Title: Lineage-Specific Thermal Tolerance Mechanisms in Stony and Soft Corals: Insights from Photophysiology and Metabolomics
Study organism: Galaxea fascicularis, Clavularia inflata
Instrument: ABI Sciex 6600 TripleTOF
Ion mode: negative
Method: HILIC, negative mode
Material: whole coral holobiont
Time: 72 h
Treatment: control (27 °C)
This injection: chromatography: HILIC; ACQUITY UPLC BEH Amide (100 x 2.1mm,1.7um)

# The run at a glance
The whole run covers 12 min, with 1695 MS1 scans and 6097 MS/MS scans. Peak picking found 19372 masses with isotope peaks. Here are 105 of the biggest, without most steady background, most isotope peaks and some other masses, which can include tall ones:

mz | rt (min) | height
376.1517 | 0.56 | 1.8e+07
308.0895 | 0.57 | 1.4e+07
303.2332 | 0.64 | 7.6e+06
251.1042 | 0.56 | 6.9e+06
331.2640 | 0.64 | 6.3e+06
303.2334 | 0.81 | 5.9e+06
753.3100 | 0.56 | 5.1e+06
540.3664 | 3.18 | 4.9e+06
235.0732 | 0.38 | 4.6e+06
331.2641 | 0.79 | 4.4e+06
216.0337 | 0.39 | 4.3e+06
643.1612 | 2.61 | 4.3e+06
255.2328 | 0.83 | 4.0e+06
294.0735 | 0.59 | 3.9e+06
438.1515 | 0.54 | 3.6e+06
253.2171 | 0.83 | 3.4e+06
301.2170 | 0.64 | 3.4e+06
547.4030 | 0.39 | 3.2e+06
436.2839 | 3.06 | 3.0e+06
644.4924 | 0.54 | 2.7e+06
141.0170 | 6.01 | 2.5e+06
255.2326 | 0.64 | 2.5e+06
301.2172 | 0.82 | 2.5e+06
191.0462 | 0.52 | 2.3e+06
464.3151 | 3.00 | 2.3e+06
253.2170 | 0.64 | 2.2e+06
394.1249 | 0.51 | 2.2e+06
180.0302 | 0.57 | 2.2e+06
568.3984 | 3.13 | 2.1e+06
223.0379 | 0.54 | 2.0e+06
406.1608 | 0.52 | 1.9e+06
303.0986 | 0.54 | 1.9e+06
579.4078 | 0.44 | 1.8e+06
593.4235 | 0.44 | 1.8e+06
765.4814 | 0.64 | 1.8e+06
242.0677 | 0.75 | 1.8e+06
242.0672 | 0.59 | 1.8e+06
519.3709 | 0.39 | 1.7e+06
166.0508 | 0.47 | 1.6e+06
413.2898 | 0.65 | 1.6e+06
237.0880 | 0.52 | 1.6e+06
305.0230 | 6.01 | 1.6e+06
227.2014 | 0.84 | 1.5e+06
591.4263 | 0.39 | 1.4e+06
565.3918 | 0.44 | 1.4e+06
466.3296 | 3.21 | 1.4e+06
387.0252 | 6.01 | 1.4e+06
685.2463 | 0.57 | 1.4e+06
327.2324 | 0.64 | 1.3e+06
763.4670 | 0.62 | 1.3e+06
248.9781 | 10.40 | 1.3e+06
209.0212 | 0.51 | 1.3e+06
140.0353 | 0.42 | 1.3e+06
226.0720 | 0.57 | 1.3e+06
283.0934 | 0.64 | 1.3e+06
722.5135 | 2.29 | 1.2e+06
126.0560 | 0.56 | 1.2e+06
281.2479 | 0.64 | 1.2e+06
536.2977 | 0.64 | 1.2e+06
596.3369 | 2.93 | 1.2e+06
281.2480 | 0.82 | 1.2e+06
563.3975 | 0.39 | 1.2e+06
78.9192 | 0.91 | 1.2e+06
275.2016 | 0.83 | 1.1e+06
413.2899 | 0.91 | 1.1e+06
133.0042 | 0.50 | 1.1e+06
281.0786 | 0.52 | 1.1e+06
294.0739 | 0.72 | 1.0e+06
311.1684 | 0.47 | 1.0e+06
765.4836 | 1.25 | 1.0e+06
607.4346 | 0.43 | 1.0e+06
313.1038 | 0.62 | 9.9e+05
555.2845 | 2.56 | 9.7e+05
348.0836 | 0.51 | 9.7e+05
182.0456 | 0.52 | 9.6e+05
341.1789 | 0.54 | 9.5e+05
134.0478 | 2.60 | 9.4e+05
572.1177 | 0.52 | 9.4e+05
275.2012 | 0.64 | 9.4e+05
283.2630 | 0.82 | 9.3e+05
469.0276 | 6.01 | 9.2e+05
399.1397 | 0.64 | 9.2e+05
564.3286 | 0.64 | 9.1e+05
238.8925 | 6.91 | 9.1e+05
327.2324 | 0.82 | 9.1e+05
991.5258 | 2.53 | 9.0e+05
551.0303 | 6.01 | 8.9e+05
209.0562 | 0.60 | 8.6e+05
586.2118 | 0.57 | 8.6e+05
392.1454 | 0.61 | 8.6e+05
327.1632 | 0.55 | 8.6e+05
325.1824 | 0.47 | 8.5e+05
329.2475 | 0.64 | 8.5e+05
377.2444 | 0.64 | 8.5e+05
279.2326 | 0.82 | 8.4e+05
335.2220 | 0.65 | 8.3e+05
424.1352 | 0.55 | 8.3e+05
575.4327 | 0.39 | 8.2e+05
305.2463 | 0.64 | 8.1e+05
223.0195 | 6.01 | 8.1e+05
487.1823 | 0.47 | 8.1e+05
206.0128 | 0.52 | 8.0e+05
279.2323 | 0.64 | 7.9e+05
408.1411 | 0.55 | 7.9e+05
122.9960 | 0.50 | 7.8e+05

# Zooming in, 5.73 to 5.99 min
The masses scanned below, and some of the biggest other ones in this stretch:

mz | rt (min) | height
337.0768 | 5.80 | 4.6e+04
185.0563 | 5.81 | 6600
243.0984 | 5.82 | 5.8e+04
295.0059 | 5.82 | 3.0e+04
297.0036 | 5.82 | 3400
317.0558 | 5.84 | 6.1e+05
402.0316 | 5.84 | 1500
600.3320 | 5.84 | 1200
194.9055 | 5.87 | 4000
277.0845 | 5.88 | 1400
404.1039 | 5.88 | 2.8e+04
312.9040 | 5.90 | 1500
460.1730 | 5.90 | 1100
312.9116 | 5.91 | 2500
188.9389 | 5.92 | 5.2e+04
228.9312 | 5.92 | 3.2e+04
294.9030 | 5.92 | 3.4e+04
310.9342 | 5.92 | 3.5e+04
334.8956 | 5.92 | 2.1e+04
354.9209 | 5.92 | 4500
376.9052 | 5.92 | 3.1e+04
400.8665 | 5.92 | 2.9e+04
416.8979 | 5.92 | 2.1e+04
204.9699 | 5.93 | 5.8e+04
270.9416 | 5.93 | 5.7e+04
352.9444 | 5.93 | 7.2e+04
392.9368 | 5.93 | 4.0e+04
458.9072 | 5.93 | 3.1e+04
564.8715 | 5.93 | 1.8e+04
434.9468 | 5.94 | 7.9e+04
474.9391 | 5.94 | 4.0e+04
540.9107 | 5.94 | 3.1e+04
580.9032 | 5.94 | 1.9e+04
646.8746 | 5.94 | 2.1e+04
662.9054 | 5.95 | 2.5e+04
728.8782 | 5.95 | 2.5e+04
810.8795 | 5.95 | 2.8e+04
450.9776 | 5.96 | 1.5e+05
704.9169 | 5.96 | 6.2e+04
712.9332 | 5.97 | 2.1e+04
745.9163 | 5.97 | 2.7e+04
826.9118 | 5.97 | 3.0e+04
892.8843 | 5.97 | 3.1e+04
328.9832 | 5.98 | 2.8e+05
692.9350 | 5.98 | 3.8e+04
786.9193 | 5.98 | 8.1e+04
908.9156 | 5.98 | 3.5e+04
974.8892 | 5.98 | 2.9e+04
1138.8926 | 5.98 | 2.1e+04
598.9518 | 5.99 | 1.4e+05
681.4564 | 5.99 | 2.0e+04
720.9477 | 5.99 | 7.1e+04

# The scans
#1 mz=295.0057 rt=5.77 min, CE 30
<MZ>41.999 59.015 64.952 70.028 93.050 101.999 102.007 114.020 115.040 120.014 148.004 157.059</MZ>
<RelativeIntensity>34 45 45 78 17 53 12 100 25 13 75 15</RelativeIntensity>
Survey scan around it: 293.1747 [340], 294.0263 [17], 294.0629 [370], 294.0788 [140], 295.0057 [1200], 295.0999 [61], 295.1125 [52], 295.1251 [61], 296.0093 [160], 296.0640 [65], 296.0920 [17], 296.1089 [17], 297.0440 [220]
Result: C8H11N2O6S2-; most likely C8H12N2O6S2 as [M-H]-. No structure assigned. (p = 0.96). Likely class: Carboxylic acids and derivatives.
Ranked candidates for C8H12N2O6S2 [M-H]-: O=CNC(CSSCC(NC=O)C(=O)O)C(=O)O 0.48 | O=CNC(CSSCC(C=O)NC(=O)O)C(=O)O 0.12 | NC(CSSCC(C(=O)O)N(C=O)C=O)C(=O)O 0.06 | none of these 0.34
Annotated peaks: 41.999 CNO- | 59.015 C2H3O2- | 64.952 HS2- | 70.028 C3H4NO- | 114.020 C4H4NO3- (C4H7NO3S2 lost) | 115.040 C5H7O3- (C3H4N2O3S2 lost) | 120.014 C3H6NO2S- (C5H5NO4S lost)

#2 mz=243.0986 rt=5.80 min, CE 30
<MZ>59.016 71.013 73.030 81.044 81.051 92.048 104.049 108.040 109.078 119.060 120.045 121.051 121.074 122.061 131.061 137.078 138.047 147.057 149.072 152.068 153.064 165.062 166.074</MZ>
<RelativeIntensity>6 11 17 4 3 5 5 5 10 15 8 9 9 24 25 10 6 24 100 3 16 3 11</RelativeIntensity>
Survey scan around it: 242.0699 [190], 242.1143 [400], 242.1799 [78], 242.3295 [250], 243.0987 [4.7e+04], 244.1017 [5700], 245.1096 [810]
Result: Ion formula probably C10H15N2O5-. (p = 0.53).
Annotated peaks: 71.013 C3H3O2- (C7H12N2O3 lost) | 73.030 C3H5O2- (C7H10N2O3 lost) | 104.049 C7H6N- (C3H9NO5 lost) | 109.078 C6H9N2- (C4H6O5 lost) | 119.060 C7H7N2- (C3H8O5 lost) | 120.045 C7H6NO- (C3H9NO4 lost) | 121.051 C4H9O4- (C6H6N2O lost) | 122.061 C7H8NO- (C3H7NO4 lost) | 131.061 C8H7N2- | 147.057 C8H7N2O- | 149.072 C8H9N2O- (C2H6O4 lost)

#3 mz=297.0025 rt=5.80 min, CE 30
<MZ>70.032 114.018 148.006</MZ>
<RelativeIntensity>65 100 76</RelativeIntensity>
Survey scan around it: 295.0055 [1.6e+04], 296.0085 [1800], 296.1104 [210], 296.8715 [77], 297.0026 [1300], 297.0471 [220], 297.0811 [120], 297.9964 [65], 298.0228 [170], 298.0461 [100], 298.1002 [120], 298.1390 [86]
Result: C8H11N2O6S2-; most likely C8H12N2O6S2 as [M-H]-. No structure assigned. The selected precursor is its M+2 isotope peak. (p = 0.77)

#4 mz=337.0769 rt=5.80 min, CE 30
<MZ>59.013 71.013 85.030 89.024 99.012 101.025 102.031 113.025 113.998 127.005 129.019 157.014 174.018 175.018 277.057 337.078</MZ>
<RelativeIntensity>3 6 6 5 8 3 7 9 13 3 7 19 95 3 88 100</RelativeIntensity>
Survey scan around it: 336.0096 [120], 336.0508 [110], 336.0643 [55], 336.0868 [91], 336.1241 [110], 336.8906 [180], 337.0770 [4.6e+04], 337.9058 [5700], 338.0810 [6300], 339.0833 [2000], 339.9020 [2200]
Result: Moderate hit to ascorbyl glucoside, O=C1OC(C(O)CO)C(O)=C1OC1OC(CO)C(O)C(O)C1O; C12H18O11 as [M-H]-. The formula is firmer than the structure. Belongs to Fatty Acyls.
Annotated peaks: 71.013 C3H3O2- | 113.025 C5H5O3- | 129.019 C5H5O4- | 157.014 C6H5O5- (C6H12O6 lost) | 277.057 C10H13O9- (C2H4O2 lost) | 337.078 precursor

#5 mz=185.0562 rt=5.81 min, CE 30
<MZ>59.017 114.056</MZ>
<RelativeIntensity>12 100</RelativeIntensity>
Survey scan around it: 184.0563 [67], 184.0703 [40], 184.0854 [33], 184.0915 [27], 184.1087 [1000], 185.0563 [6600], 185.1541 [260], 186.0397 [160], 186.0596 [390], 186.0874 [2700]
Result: Ion formula probably C7H9N2O4-. (p = 0.65).
Ranked candidates for C7H10N2O4 [M-H]-: 3-(4-methyl-2,5-dioxoimidazolidin-4-yl)propanoic acid, CC1(CCC(=O)O)NC(=O)NC1=O 0.12 | none of these 0.88
Annotated peaks: 114.056 C5H8NO2- (C2HNO2 lost)

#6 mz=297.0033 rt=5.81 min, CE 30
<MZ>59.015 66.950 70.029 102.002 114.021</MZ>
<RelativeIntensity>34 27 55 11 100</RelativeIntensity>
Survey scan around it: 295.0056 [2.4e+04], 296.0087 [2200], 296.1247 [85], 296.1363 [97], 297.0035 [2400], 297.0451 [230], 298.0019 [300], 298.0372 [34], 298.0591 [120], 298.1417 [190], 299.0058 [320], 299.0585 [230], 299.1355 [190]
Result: Ion formula probably C8H11N2O6S2-. The selected precursor is its M+2 isotope peak. (p = 0.66)

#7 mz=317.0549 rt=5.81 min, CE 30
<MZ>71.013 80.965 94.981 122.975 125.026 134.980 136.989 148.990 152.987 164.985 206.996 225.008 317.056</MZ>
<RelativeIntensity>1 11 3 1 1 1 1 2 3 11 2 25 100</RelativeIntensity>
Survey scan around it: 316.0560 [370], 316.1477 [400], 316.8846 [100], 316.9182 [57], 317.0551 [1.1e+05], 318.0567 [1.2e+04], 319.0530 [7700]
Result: C9H17O10S-; most likely C9H18O10S as [M-H]-. No structure assigned. (p = 0.99).
Ranked candidates for C9H18O10S [M-H]-: O=S(=O)(O)CC1OC(OCC(O)CO)C(O)C(O)C1O 0.44 | O=S(=O)(O)CC1OC(OC(CO)CO)C(O)C(O)C1O 0.19 | none of these 0.37
Annotated peaks: 71.013 C3H3O2- | 80.965 HO3S- | 94.981 CH3O3S- | 148.990 C4H5O4S- (C5H12O6 lost) | 152.987 C3H5O5S- (C6H12O5 lost) | 164.985 C4H5O5S- (C5H12O5 lost) | 206.996 C6H7O6S- | 225.008 C6H9O7S- (C3H8O3 lost) | 317.056 precursor

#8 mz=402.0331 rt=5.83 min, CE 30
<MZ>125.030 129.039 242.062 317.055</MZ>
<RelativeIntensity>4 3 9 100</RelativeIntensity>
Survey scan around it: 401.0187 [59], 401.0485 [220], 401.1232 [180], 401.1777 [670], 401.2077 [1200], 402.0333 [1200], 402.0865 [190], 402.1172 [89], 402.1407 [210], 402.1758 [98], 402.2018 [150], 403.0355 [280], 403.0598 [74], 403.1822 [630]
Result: Ranked ion formulas (unconfirmed): C15H16NO8S2-, score 0.08. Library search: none.

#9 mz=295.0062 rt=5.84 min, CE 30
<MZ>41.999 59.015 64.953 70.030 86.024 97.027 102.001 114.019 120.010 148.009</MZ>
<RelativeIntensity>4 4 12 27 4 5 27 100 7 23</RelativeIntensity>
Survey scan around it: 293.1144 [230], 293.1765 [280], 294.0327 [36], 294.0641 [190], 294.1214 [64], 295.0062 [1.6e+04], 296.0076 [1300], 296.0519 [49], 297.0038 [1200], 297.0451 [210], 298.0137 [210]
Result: C8H11N2O6S2-; most likely C8H12N2O6S2 as [M-H]-. No structure assigned. (p = 0.99). Likely class: Carboxylic acids and derivatives.
Ranked candidates for C8H12N2O6S2 [M-H]-: O=CNC(CSSCC(NC=O)C(=O)O)C(=O)O 0.48 | O=CNC(CSSCC(C=O)NC(=O)O)C(=O)O 0.12 | NC(CSSCC(C(=O)O)N(C=O)C=O)C(=O)O 0.06 | none of these 0.34
Annotated peaks: 64.953 HS2- | 70.030 C3H4NO- | 102.001 C3H4NOS- (C5H7NO5S lost) | 114.019 C4H4NO3- (C4H7NO3S2 lost) | 148.009 C4H6NO3S- (C4H5NO3S lost)

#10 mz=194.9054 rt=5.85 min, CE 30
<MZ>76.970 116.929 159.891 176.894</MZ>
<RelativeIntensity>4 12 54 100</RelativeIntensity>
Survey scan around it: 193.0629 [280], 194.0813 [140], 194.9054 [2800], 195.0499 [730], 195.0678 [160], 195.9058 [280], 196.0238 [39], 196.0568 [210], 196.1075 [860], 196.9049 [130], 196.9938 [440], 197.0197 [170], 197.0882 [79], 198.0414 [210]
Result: Reads as inorganic or metal-containing ion. (p = 0.80)

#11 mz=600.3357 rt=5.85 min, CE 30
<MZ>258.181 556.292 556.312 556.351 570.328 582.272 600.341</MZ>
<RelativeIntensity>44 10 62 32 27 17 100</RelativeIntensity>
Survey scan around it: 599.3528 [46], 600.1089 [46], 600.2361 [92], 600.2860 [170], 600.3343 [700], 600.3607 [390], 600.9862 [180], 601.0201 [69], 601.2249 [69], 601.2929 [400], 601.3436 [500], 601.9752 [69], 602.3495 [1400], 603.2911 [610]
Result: Mass differences fit CH2O to 570.328, CO2 to 556.351. Ranked ion formulas (unconfirmed): C30H50NO11-, score 0.29. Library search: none.

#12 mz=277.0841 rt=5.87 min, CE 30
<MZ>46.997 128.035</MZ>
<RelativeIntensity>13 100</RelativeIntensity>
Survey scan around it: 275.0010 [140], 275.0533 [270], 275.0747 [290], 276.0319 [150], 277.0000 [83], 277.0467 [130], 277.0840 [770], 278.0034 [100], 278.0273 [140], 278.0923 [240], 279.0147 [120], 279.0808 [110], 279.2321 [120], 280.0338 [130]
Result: [M-H]- of C10H18N2O5S; best candidate, uncertain: gamma-Glutamylmethionine, CSCCC(NC(=O)CCC(N)C(=O)O)C(=O)O. A better scan would help confirm this. (p = 0.63).
Ranked candidates for C10H18N2O5S [M-H]-: gamma-Glutamylmethionine, CSCCC(NC(=O)CCC(N)C(=O)O)C(=O)O 0.63 | none of these 0.37
Annotated peaks: 46.997 CH3S- | 128.035 C5H6NO3- (C5H11NO2S lost)

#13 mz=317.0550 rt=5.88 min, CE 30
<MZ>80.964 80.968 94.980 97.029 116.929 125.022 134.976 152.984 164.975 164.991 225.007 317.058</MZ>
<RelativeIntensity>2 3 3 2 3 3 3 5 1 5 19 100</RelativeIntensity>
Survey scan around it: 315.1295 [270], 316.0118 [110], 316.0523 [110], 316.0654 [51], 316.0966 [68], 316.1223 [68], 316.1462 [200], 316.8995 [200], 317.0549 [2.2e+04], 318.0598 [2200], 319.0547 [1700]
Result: C9H17O10S-; most likely C9H18O10S as [M-H]-. No structure assigned. (p = 0.94).
Ranked candidates for C9H18O10S [M-H]-: O=S(=O)(O)CC1OC(OCC(O)CO)C(O)C(O)C1O 0.44 | O=S(=O)(O)CC1OC(OC(CO)CO)C(O)C(O)C1O 0.19 | none of these 0.37
Annotated peaks: 80.964 HO3S- | 94.980 CH3O3S- | 97.029 C5H5O2- | 134.976 C3H3O4S- (C6H14O6 lost) | 225.007 C6H9O7S- (C3H8O3 lost) | 317.058 precursor

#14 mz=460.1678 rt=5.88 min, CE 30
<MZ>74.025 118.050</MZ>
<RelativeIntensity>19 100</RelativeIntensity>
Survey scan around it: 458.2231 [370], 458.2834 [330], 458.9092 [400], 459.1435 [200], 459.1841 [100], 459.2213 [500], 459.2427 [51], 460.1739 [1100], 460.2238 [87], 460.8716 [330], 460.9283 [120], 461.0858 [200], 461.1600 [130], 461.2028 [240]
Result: Ion formula probably C16H30NO14-. (p = 0.57).
Annotated peaks: 74.025 C2H4NO2- | 118.050 C4H8NO3-

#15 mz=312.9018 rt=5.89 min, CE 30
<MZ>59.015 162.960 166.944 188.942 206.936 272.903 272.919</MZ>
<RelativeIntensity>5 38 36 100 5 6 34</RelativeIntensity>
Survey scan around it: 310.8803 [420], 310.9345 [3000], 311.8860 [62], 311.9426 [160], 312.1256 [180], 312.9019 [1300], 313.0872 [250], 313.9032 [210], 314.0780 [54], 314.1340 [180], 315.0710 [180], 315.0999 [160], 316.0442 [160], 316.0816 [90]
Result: Reads as inorganic or metal-containing ion. A better scan would help confirm this. (p = 0.73)

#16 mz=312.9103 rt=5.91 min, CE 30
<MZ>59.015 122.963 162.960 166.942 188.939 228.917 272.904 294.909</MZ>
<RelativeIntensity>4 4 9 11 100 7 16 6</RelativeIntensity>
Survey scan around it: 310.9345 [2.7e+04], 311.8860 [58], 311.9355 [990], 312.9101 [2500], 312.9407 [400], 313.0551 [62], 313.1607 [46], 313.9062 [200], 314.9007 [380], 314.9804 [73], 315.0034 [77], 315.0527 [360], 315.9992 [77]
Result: Reads as inorganic or metal-containing ion. (p = 0.80)

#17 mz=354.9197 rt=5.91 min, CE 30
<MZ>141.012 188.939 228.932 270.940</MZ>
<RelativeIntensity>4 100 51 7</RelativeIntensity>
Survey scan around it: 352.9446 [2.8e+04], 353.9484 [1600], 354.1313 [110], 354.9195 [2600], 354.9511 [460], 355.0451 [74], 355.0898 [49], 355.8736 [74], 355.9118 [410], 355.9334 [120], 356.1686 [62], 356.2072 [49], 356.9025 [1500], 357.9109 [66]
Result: Reads as inorganic or metal-containing ion. (p = 0.80)

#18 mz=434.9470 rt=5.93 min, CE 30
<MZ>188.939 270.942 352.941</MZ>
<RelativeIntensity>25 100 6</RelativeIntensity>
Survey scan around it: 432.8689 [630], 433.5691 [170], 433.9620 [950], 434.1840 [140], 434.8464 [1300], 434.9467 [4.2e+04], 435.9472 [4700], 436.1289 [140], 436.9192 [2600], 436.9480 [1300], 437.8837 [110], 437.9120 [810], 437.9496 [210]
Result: Reads as inorganic or metal-containing ion. (p = 0.80)

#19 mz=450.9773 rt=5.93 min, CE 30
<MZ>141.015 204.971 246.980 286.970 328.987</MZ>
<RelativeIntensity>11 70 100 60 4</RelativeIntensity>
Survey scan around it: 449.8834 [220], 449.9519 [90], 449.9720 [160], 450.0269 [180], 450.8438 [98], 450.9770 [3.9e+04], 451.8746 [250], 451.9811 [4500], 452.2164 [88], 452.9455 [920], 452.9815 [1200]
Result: Reads as inorganic or metal-containing ion. (p = 0.80)

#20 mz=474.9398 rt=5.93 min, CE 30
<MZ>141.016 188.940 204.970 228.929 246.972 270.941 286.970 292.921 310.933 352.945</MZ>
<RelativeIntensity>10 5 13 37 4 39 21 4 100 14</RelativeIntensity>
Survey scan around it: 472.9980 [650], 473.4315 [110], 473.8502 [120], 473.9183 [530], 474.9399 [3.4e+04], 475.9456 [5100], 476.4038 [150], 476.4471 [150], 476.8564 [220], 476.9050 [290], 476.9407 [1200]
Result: Reads as inorganic or metal-containing ion. (p = 0.80)

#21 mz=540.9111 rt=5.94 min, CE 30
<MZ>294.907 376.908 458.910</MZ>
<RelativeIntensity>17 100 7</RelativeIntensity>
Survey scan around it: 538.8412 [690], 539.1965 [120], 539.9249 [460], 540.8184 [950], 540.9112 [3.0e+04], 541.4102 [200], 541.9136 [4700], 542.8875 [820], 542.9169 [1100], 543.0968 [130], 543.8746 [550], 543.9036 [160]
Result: Reads as inorganic or metal-containing ion. (p = 0.80)

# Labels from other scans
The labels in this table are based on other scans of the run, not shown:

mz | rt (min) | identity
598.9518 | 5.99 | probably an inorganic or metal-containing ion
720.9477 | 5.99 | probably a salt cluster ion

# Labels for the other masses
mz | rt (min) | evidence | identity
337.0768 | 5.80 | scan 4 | tentatively ascorbyl glucoside or an isomer, C12H18O11 [M-H]-
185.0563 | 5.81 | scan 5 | tentatively C7H9N2O4-
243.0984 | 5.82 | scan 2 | tentatively C10H15N2O5-
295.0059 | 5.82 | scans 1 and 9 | probably C8H12N2O6S2 [M-H]-
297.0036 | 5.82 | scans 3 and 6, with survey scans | probably an isotope peak of 295.0059
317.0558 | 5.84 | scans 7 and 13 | probably C9H18O10S [M-H]-
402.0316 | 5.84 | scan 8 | unlabelled
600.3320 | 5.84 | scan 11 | unlabelled
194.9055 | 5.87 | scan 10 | probably an inorganic or metal-containing ion
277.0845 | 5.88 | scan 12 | tentatively gamma-Glutamylmethionine, C10H18N2O5S [M-H]-
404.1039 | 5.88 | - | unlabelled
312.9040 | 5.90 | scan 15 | probably an inorganic or metal-containing ion
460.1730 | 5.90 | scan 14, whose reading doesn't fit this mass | unlabelled
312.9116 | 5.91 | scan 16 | probably an inorganic or metal-containing ion
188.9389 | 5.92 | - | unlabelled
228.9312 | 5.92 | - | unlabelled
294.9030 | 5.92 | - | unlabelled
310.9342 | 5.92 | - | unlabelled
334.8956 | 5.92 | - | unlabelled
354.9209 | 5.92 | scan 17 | probably an inorganic or metal-containing ion
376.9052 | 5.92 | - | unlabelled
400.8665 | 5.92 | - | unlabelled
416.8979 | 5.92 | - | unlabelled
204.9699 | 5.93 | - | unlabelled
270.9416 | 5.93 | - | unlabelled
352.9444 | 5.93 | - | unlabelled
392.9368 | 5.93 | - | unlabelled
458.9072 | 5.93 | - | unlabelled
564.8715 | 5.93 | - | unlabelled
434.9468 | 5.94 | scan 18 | probably an inorganic or metal-containing ion
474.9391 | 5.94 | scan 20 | probably an inorganic or metal-containing ion
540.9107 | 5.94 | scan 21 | probably an inorganic or metal-containing ion
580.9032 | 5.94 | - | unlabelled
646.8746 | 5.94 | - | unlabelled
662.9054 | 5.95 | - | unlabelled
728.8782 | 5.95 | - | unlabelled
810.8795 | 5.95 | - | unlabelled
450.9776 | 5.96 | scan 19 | probably an inorganic or metal-containing ion
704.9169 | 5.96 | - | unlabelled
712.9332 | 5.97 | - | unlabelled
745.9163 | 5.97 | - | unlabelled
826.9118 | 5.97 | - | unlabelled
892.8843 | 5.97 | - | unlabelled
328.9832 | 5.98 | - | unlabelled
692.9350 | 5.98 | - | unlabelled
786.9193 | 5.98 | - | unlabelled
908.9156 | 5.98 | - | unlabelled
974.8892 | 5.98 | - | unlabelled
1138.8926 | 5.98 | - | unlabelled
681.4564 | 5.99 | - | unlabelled